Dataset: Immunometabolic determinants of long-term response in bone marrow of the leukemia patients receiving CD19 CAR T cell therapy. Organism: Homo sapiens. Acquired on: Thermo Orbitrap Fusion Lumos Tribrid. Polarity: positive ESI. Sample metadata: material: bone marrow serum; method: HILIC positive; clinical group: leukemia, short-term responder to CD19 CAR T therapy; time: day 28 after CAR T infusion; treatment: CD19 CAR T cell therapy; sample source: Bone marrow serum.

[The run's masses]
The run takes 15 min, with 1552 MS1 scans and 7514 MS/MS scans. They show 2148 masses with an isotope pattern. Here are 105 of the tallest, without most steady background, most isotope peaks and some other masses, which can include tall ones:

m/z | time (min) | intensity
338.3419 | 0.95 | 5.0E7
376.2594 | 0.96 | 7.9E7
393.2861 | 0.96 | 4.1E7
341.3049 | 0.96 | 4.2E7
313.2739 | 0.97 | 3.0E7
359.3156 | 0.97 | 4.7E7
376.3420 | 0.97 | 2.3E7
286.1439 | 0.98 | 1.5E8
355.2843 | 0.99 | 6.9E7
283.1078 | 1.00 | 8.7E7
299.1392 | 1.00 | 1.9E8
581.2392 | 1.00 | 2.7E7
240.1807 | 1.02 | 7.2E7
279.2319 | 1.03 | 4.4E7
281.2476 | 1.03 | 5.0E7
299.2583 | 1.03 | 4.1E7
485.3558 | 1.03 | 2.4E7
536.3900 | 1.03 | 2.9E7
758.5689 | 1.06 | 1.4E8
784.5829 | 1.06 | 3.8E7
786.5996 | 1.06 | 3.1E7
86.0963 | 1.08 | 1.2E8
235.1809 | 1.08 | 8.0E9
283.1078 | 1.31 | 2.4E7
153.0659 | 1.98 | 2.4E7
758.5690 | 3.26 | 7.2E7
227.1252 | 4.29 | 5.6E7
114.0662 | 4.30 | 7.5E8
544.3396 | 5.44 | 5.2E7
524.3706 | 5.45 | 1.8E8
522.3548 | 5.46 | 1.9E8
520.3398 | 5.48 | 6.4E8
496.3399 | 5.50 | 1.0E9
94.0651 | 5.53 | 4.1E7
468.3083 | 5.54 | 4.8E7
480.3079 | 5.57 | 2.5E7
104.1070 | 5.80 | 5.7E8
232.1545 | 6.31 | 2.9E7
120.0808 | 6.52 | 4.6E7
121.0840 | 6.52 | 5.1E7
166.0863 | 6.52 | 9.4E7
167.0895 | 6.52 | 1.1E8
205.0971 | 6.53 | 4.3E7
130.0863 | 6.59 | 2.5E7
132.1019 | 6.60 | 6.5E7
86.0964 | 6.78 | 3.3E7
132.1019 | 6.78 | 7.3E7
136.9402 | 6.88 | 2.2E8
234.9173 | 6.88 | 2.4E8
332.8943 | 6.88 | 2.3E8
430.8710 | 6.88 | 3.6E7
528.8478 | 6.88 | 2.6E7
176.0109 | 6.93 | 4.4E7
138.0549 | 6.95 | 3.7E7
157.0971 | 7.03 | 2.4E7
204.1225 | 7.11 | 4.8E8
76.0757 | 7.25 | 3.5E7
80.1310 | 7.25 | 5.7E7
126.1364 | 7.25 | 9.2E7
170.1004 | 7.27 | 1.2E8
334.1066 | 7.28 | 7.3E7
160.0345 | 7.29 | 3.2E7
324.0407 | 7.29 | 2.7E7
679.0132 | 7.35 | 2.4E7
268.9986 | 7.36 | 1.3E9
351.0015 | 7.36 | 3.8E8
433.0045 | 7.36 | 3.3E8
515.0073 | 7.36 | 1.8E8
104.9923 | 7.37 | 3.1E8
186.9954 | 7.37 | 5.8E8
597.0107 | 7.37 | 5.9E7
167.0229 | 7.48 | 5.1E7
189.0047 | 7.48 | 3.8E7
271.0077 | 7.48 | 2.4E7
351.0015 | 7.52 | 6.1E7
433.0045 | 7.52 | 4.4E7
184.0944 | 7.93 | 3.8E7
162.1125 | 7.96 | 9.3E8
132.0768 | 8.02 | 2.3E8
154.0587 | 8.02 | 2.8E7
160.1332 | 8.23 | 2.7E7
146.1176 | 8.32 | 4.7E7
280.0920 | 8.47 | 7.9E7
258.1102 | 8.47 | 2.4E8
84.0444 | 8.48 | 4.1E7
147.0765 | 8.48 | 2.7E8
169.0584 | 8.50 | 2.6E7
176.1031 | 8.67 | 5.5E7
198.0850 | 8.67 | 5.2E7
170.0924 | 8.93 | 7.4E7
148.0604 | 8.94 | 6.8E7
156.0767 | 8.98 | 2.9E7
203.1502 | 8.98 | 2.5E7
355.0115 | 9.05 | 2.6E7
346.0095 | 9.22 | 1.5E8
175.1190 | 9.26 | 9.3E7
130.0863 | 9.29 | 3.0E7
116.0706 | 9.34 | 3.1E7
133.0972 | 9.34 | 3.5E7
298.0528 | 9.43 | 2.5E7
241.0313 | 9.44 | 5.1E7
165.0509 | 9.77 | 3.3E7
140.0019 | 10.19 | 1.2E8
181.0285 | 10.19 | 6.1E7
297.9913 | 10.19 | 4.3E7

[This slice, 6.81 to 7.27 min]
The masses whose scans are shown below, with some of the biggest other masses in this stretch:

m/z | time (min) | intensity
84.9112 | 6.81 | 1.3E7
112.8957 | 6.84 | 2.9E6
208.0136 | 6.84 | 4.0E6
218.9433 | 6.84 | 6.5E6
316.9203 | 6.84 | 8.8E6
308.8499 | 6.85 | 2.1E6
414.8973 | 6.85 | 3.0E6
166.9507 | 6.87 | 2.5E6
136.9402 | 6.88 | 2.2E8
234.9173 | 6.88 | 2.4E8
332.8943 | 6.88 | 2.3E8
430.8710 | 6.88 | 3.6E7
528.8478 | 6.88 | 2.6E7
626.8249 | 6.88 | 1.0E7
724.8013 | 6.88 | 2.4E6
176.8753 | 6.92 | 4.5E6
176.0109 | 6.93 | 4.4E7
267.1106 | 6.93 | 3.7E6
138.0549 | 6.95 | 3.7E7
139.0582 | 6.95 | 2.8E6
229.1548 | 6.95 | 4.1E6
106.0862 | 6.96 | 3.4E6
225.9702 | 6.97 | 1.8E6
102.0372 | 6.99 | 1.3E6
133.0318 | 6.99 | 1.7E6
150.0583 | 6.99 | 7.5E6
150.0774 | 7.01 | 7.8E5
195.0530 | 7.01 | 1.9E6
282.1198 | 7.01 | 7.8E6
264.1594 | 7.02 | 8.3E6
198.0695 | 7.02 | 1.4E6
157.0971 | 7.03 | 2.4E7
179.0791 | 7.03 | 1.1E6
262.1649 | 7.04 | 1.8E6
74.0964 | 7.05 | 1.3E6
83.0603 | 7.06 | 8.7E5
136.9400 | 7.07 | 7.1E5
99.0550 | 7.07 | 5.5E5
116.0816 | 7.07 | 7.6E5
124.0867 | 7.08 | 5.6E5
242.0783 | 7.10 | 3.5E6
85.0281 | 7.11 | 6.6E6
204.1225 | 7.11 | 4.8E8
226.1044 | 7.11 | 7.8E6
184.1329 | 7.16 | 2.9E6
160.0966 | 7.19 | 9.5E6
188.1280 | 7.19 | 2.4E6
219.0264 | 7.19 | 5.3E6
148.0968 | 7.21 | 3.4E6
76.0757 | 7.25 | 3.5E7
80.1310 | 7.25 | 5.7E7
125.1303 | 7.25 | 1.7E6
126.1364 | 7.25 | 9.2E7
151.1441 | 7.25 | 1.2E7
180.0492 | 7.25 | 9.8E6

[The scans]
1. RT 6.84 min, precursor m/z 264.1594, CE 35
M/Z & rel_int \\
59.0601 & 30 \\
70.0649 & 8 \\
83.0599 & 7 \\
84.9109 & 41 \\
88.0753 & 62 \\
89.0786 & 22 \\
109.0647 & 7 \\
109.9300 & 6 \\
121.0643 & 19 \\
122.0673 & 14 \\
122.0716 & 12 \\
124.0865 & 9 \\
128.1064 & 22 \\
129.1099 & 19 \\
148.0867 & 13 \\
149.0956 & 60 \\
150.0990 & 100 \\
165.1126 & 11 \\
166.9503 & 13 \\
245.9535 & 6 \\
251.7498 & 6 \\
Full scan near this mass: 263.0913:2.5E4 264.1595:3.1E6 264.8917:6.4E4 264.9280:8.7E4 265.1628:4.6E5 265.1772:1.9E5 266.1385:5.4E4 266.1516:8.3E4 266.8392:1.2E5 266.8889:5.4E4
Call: C15H22NO3+; most likely C15H21NO3 as [M+H]+. No structure assigned. Some main peaks are unassigned, so the spectrum may be mixed.

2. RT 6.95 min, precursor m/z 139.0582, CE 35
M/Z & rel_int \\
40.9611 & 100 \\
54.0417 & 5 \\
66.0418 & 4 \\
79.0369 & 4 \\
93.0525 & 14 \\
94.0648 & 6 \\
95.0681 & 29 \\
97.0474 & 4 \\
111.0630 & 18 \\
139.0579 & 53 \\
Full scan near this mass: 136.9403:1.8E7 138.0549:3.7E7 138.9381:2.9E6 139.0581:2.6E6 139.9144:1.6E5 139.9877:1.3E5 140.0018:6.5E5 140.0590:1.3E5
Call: The ion is C7H8NO2+. The selected precursor is its M+1 isotope peak. The spectrum may be mixed.

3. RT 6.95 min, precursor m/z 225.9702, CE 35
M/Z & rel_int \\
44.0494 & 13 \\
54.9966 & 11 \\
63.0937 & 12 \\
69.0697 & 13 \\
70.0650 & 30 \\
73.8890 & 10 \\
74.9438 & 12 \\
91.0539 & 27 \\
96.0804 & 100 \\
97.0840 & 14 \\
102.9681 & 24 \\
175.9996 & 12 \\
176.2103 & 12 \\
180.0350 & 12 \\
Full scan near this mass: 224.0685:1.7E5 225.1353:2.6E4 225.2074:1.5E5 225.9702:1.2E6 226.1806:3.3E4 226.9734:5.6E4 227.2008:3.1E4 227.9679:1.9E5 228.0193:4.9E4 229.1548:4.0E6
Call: Unknown.

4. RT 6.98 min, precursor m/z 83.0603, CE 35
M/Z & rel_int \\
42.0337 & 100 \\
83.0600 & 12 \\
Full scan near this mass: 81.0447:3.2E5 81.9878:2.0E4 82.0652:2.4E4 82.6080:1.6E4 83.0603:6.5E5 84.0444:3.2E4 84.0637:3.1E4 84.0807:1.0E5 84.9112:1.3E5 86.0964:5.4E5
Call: The ion is C4H7N2+.
Peak assignments: 83.0600: C4H7N2+ precursor | 42.0337: C2H4N+ (C2H3N lost)

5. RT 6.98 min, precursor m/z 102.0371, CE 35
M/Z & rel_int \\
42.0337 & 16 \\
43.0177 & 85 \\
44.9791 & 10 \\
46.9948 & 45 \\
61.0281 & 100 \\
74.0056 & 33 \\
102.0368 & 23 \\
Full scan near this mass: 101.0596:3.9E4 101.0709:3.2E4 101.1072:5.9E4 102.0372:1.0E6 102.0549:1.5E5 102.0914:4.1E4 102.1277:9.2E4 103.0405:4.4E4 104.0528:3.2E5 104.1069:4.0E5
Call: Losses from the precursor: C2H4 to 74.0056. Fragments with one fitting formula: 42.0337 C2H4N+.

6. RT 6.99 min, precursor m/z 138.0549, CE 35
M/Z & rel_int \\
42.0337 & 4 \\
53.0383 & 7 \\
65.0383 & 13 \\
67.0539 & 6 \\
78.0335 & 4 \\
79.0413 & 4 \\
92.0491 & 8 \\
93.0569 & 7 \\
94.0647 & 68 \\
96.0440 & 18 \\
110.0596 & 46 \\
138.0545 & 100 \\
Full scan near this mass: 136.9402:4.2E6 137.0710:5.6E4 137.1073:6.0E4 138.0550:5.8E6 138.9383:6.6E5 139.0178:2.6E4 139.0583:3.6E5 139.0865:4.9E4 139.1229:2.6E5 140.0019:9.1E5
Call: The ion is C7H8NO2+. Class: Pyridines and derivatives.
Peak assignments: 138.0545: C7H8NO2+ precursor | 110.0596: C6H8NO+ (CO lost) | 96.0440: C5H6NO+ (C2H2O lost) | 94.0647: C6H8N+ (CO2 lost) | 93.0569: C6H7N+• | 92.0491: C6H6N+ (CH2O2 lost) | 78.0335: C5H4N+ (C2H4O2 lost) | 67.0539: C5H7+ (C2HNO2 lost) | 65.0383: C5H5+ (C2H3NO2 lost) | 53.0383: C4H5+ (C3H3NO2 lost) | 42.0337: C2H4N+ (C5H4O2 lost)

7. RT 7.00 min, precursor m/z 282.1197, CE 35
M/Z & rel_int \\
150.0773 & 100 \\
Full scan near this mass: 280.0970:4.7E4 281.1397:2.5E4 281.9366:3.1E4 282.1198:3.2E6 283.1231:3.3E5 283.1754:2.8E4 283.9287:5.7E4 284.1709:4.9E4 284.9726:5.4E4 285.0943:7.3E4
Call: The ion is C11H16N5O4+. Class: Purine nucleosides. A better scan would help confirm this.
Peak assignments: 150.0773: C6H8N5+ (C5H8O4 lost)

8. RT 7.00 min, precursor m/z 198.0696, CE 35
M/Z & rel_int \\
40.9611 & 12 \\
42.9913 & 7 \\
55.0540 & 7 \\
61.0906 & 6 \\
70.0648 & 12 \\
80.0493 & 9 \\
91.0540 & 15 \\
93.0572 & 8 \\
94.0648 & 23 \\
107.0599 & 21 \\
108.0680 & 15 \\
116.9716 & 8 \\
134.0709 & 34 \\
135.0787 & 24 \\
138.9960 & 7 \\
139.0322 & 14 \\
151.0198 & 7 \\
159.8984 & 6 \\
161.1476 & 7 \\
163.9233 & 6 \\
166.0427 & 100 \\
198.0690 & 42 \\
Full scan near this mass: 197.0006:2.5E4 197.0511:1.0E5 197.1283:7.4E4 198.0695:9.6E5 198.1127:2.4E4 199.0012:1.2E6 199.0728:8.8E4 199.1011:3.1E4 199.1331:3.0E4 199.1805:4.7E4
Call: Candidate ion formulas, none certain: C8H12N3OS+ 0.87. If right, neutral C8H11N3OS, [M+H]+. Assuming C8H12N3OS+: assigned ions: 166.0427 C7H8N3S+, 139.0322 C6H7N2S+, 138.9960 C5H3N2OS+, 134.0709 C7H8N3+, 107.0599 C6H7N2+, 94.0648 C6H8N+, 91.0540 C7H7+, 80.0493 C5H6N+, 70.0648 C4H8N+, 55.0540 C4H7+. Losses from the precursor: CH4O to 166.0427.

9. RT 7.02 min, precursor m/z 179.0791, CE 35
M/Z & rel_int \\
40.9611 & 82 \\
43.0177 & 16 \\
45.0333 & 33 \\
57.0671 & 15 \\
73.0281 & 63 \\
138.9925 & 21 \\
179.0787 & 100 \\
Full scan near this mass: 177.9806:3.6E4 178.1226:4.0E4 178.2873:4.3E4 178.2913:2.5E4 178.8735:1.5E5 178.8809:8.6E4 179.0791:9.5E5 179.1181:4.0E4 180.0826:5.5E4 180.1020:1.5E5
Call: The ion is C7H12N2NaO2+. Another ion of the same compound would help confirm this.

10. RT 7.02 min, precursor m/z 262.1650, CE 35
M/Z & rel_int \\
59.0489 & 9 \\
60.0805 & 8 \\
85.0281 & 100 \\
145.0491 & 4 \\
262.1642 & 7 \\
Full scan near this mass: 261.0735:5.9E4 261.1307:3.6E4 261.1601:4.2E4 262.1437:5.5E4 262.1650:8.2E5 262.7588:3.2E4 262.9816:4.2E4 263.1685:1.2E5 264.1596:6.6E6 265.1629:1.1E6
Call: Level 3: CAR 5:0;O | C12H23NO5 | [M+H]+.
Peak assignments: 262.1642: C12H24NO5+ precursor | 145.0491: C6H9O4+ (C6H15NO lost) | 85.0281: C4H5O2+ (C8H19NO3 lost) | 60.0805: C3H10N+ | 59.0489: C3H7O+

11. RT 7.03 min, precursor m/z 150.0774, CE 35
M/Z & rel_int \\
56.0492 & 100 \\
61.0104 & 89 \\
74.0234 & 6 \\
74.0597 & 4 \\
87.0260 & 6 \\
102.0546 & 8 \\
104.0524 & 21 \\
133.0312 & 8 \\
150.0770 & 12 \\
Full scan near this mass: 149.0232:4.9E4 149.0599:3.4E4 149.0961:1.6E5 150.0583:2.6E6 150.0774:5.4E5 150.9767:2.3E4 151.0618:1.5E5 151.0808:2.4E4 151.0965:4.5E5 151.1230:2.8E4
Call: Comes out with scan 7, whose fragments include this mass, so it may be a piece broken off in the ion source. Without that clue: The ion is C6H8N5+. Possibly formed in the source. The spectrum may be mixed.

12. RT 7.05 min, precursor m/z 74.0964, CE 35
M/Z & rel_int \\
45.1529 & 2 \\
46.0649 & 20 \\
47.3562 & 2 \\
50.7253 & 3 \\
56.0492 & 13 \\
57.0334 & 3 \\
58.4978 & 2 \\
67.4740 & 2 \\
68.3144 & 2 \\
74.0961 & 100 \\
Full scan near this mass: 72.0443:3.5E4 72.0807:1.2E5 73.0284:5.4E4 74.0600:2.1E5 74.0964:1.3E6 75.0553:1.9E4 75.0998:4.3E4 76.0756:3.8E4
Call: The ion is C4H12N+.

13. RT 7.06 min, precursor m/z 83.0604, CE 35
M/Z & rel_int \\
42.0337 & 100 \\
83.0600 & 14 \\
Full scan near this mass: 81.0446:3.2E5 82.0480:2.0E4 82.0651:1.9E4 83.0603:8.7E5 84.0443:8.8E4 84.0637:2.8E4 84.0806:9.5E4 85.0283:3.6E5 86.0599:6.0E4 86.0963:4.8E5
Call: The ion is C4H7N2+.
Peak assignments: 83.0600: C4H7N2+ precursor | 42.0337: C2H4N+ (C2H3N lost)

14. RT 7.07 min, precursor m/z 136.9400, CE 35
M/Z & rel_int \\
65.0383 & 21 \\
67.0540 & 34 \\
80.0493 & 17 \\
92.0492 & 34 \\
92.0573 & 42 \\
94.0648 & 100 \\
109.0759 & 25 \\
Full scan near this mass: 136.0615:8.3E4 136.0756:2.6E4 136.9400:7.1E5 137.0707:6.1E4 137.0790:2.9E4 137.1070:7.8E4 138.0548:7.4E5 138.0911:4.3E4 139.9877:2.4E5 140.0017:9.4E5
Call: Unknown.

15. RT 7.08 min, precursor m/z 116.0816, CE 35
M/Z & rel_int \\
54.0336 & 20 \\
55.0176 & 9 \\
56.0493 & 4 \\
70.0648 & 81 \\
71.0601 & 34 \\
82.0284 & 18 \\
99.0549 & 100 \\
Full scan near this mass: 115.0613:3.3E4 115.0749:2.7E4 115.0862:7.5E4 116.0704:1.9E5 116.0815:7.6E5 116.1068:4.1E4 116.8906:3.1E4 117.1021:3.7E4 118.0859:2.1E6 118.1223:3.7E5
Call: Tentatively 4-amino-4-iminobutanamide, N=C(N)CCC(N)=O (C4H9N3O, [M+H]+).
Chance of each structure for C4H9N3O [M+H]+: 4-amino-4-iminobutanamide, N=C(N)CCC(N)=O, p=0.58 | not listed, p=0.42
Peak assignments: 99.0549: C4H7N2O+ (NH3 lost) | 71.0601: C3H7N2+ (CH3NO lost) | 56.0493: C3H6N+ (CH4N2O lost) | 55.0176: C3H3O+ (CH7N3 lost) | 54.0336: C3H4N+ (CH6N2O lost)

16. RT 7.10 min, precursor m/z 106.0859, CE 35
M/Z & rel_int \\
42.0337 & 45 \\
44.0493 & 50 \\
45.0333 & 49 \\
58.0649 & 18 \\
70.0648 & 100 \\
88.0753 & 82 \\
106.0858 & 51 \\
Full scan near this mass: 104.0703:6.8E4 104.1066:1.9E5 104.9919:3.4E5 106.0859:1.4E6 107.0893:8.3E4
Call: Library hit: Diethanolamine; C4H11NO2; [M+H]+; OCCNCCO. Class: Organic nitrogen compounds > Organonitrogen compounds.
Peak assignments: 106.0858: C4H12NO2+ precursor | 88.0753: C4H10NO+ (H2O lost) | 70.0648: C4H8N+ (2 H2O lost) | 45.0333: C2H5O+ (C2H7NO lost) | 44.0493: C2H6N+ (C2H6O2 lost) | 42.0337: C2H4N+

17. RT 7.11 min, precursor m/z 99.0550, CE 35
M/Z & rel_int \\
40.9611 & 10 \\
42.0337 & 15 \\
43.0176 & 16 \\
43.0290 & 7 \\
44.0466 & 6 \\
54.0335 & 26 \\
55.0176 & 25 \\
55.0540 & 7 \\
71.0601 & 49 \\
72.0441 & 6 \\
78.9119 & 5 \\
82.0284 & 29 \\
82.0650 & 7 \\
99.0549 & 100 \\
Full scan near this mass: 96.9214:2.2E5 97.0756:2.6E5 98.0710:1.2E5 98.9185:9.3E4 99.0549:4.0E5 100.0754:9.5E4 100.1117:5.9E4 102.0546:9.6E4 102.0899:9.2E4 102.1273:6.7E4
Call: The ion is C4H7N2O+.
Peak assignments: 99.0549: C4H7N2O+ precursor | 82.0284: C4H4NO+ (NH3 lost) | 72.0441: C3H6NO+ (HCN lost) | 71.0601: C3H7N2+ (CO lost) | 55.0176: C3H3O+ (CH4N2 lost) | 54.0335: C3H4N+ (CH3NO lost) | 43.0176: C2H3O+ (C2H4N2 lost) | 42.0337: C2H4N+ (C2H3NO lost)

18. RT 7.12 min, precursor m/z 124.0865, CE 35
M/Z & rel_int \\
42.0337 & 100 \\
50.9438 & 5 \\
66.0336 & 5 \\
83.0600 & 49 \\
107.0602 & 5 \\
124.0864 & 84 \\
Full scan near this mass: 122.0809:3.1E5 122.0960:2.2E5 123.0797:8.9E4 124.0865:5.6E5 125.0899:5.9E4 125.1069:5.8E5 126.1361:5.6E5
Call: The ion is C6H10N3+.
Peak assignments: 124.0864: C6H10N3+ precursor | 107.0602: C6H7N2+ (NH3 lost) | 83.0600: C4H7N2+ (C2H3N lost) | 66.0336: C4H4N+ (C2H6N2 lost) | 42.0337: C2H4N+ (C4H6N2 lost)

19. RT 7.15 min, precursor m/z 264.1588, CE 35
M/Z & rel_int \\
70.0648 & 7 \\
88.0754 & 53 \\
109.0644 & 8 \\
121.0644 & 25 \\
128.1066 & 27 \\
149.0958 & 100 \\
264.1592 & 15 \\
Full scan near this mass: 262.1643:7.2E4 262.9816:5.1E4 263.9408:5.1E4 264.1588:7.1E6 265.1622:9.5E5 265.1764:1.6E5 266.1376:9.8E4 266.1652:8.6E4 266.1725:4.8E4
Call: C15H22NO3+; most likely C15H21NO3 as [M+H]+. No structure assigned. Class: Organooxygen compounds.
Chance of each structure for C15H21NO3 [M+H]+: 1-(4-methoxyphenyl)-2-methyl-2-morpholin-4-ylpropan-1-one, COc1ccc(C(=O)C(C)(C)N2CCOCC2)cc1, p=0.49 | 1-(3-methoxyphenyl)-2-methyl-2-morpholin-4-ylpropan-1-one, COc1cccc(C(=O)C(C)(C)N2CCOCC2)c1, p=0.26 | not listed, p=0.25
Peak assignments: 264.1592: C15H22NO3+ precursor | 149.0958: C10H13O+ (C5H9NO2 lost) | 128.1066: C7H14NO+ (C8H8O2 lost) | 121.0644: C8H9O+ (C7H13NO2 lost) | 109.0644: C7H9O+ (C8H13NO2 lost) | 88.0754: C4H10NO+ (C11H12O2 lost) | 70.0648: C4H8N+ (C11H14O3 lost)

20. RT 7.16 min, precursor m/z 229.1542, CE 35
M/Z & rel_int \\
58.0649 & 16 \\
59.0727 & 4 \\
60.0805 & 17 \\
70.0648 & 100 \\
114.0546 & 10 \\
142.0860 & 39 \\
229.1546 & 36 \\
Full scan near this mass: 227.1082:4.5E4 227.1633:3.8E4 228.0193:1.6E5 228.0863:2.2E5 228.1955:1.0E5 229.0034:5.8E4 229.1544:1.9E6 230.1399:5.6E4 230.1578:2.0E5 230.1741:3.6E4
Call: The ion is C11H21N2O3+. Class: Carboxylic acids and derivatives.
Peak assignments: 229.1546: C11H21N2O3+ precursor | 142.0860: C7H12NO2+ (C4H9NO lost) | 114.0546: C5H8NO2+ (C6H13NO lost) | 70.0648: C4H8N+ (C7H13NO3 lost) | 60.0805: C3H10N+ (C8H11NO3 lost) | 58.0649: C3H8N+ (C8H13NO3 lost)

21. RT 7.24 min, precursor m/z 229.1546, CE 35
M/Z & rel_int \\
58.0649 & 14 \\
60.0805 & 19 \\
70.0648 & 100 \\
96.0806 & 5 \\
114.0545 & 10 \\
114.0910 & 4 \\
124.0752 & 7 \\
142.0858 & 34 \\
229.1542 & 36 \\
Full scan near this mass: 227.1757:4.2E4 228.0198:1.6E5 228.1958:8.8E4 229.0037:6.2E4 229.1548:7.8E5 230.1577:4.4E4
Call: The ion is C11H21N2O3+. Class: Carboxylic acids and derivatives.
Peak assignments: 229.1542: C11H21N2O3+ precursor | 142.0858: C7H12NO2+ (C4H9NO lost) | 124.0752: C7H10NO+ (C4H11NO2 lost) | 114.0910: C6H12NO+ (C5H9NO2 lost) | 114.0545: C5H8NO2+ (C6H13NO lost) | 96.0806: C6H10N+ (C5H11NO3 lost) | 70.0648: C4H8N+ (C7H13NO3 lost) | 60.0805: C3H10N+ (C8H11NO3 lost) | 58.0649: C3H8N+ (C8H13NO3 lost)

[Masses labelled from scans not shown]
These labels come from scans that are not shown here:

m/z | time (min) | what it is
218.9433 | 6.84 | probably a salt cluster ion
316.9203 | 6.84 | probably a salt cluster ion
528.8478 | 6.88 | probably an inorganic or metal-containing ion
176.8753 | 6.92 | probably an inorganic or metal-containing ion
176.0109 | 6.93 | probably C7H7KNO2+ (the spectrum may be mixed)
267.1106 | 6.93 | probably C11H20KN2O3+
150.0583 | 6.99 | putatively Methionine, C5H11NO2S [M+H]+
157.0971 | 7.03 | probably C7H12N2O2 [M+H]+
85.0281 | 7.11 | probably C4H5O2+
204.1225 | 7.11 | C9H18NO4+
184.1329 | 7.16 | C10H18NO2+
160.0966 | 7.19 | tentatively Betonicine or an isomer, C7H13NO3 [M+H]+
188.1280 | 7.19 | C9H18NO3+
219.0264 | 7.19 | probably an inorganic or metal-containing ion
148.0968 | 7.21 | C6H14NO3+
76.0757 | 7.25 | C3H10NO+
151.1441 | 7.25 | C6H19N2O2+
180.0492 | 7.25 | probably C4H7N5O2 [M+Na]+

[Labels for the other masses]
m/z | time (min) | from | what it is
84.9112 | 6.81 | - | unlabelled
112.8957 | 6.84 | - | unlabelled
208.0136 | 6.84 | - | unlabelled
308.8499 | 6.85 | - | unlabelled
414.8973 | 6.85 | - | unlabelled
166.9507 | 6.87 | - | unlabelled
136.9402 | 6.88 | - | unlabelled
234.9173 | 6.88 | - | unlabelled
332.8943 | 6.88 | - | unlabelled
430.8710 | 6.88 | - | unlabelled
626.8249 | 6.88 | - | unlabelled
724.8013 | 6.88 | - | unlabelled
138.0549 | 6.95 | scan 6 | C7H8NO2+
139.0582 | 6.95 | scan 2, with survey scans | probably an isotope peak of 138.0549
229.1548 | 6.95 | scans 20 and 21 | C11H21N2O3+
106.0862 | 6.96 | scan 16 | putatively Diethanolamine, C4H11NO2 [M+H]+, usually a lab contaminant
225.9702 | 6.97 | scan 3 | unlabelled
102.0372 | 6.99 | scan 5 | unlabelled
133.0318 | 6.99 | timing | probably [M+H-NH3]+ of the molecule that gives 150.0583 (putatively Methionine)
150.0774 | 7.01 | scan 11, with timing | C6H8N5+, probably an in-source fragment of the molecule that gives 282.1198 (C11H16N5O4+)
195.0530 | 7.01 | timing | probably [M+K]+ of the molecule that gives 157.0971 (C7H12N2O2)
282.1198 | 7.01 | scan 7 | probably C11H16N5O4+
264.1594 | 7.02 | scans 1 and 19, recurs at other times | probably C15H21NO3 [M+H]+ (the spectrum may be mixed) (perhaps background, or a peak's tail)
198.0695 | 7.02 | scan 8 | unlabelled
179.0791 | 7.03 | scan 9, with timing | probably [M+Na]+ of the molecule that gives 157.0971 (C7H12N2O2)
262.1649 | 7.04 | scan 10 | CAR 5:0;O, C12H23NO5 [M+H]+
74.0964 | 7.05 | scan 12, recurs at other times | probably C4H12N+ (perhaps background, or a peak's tail)
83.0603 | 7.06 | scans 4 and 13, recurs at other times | C4H7N2+ (perhaps background, or a peak's tail)
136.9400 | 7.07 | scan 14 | unlabelled
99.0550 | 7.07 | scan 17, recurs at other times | C4H7N2O+ (perhaps background, or a peak's tail)
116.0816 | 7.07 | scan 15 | tentatively 4-amino-4-iminobutanamide, C4H9N3O [M+H]+
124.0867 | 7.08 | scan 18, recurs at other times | C6H10N3+ (perhaps background, or a peak's tail)
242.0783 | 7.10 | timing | probably [M+K]+ of the molecule that gives 204.1225 (C9H17NO4)
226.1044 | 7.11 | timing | probably [M+Na]+ of the molecule that gives 204.1225 (C9H17NO4)
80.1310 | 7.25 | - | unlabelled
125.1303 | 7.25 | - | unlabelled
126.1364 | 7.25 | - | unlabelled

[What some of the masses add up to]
- At 6.99 min, 2 masses probably come from one molecule, putatively Methionine (C5H11NO2S): 150.0583 [M+H]+ and 133.0318 [M+H-NH3]+.
- At 7.03 min, 3 masses probably come from one molecule, C7H12N2O2: 157.0971 [M+H]+, 179.0791 [M+Na]+ and 195.0530 [M+K]+.
- At 7.11 min, 3 masses probably come from one molecule, C9H17NO4: 204.1225 [M+H]+, 226.1044 [M+Na]+ and 242.0783 [M+K]+.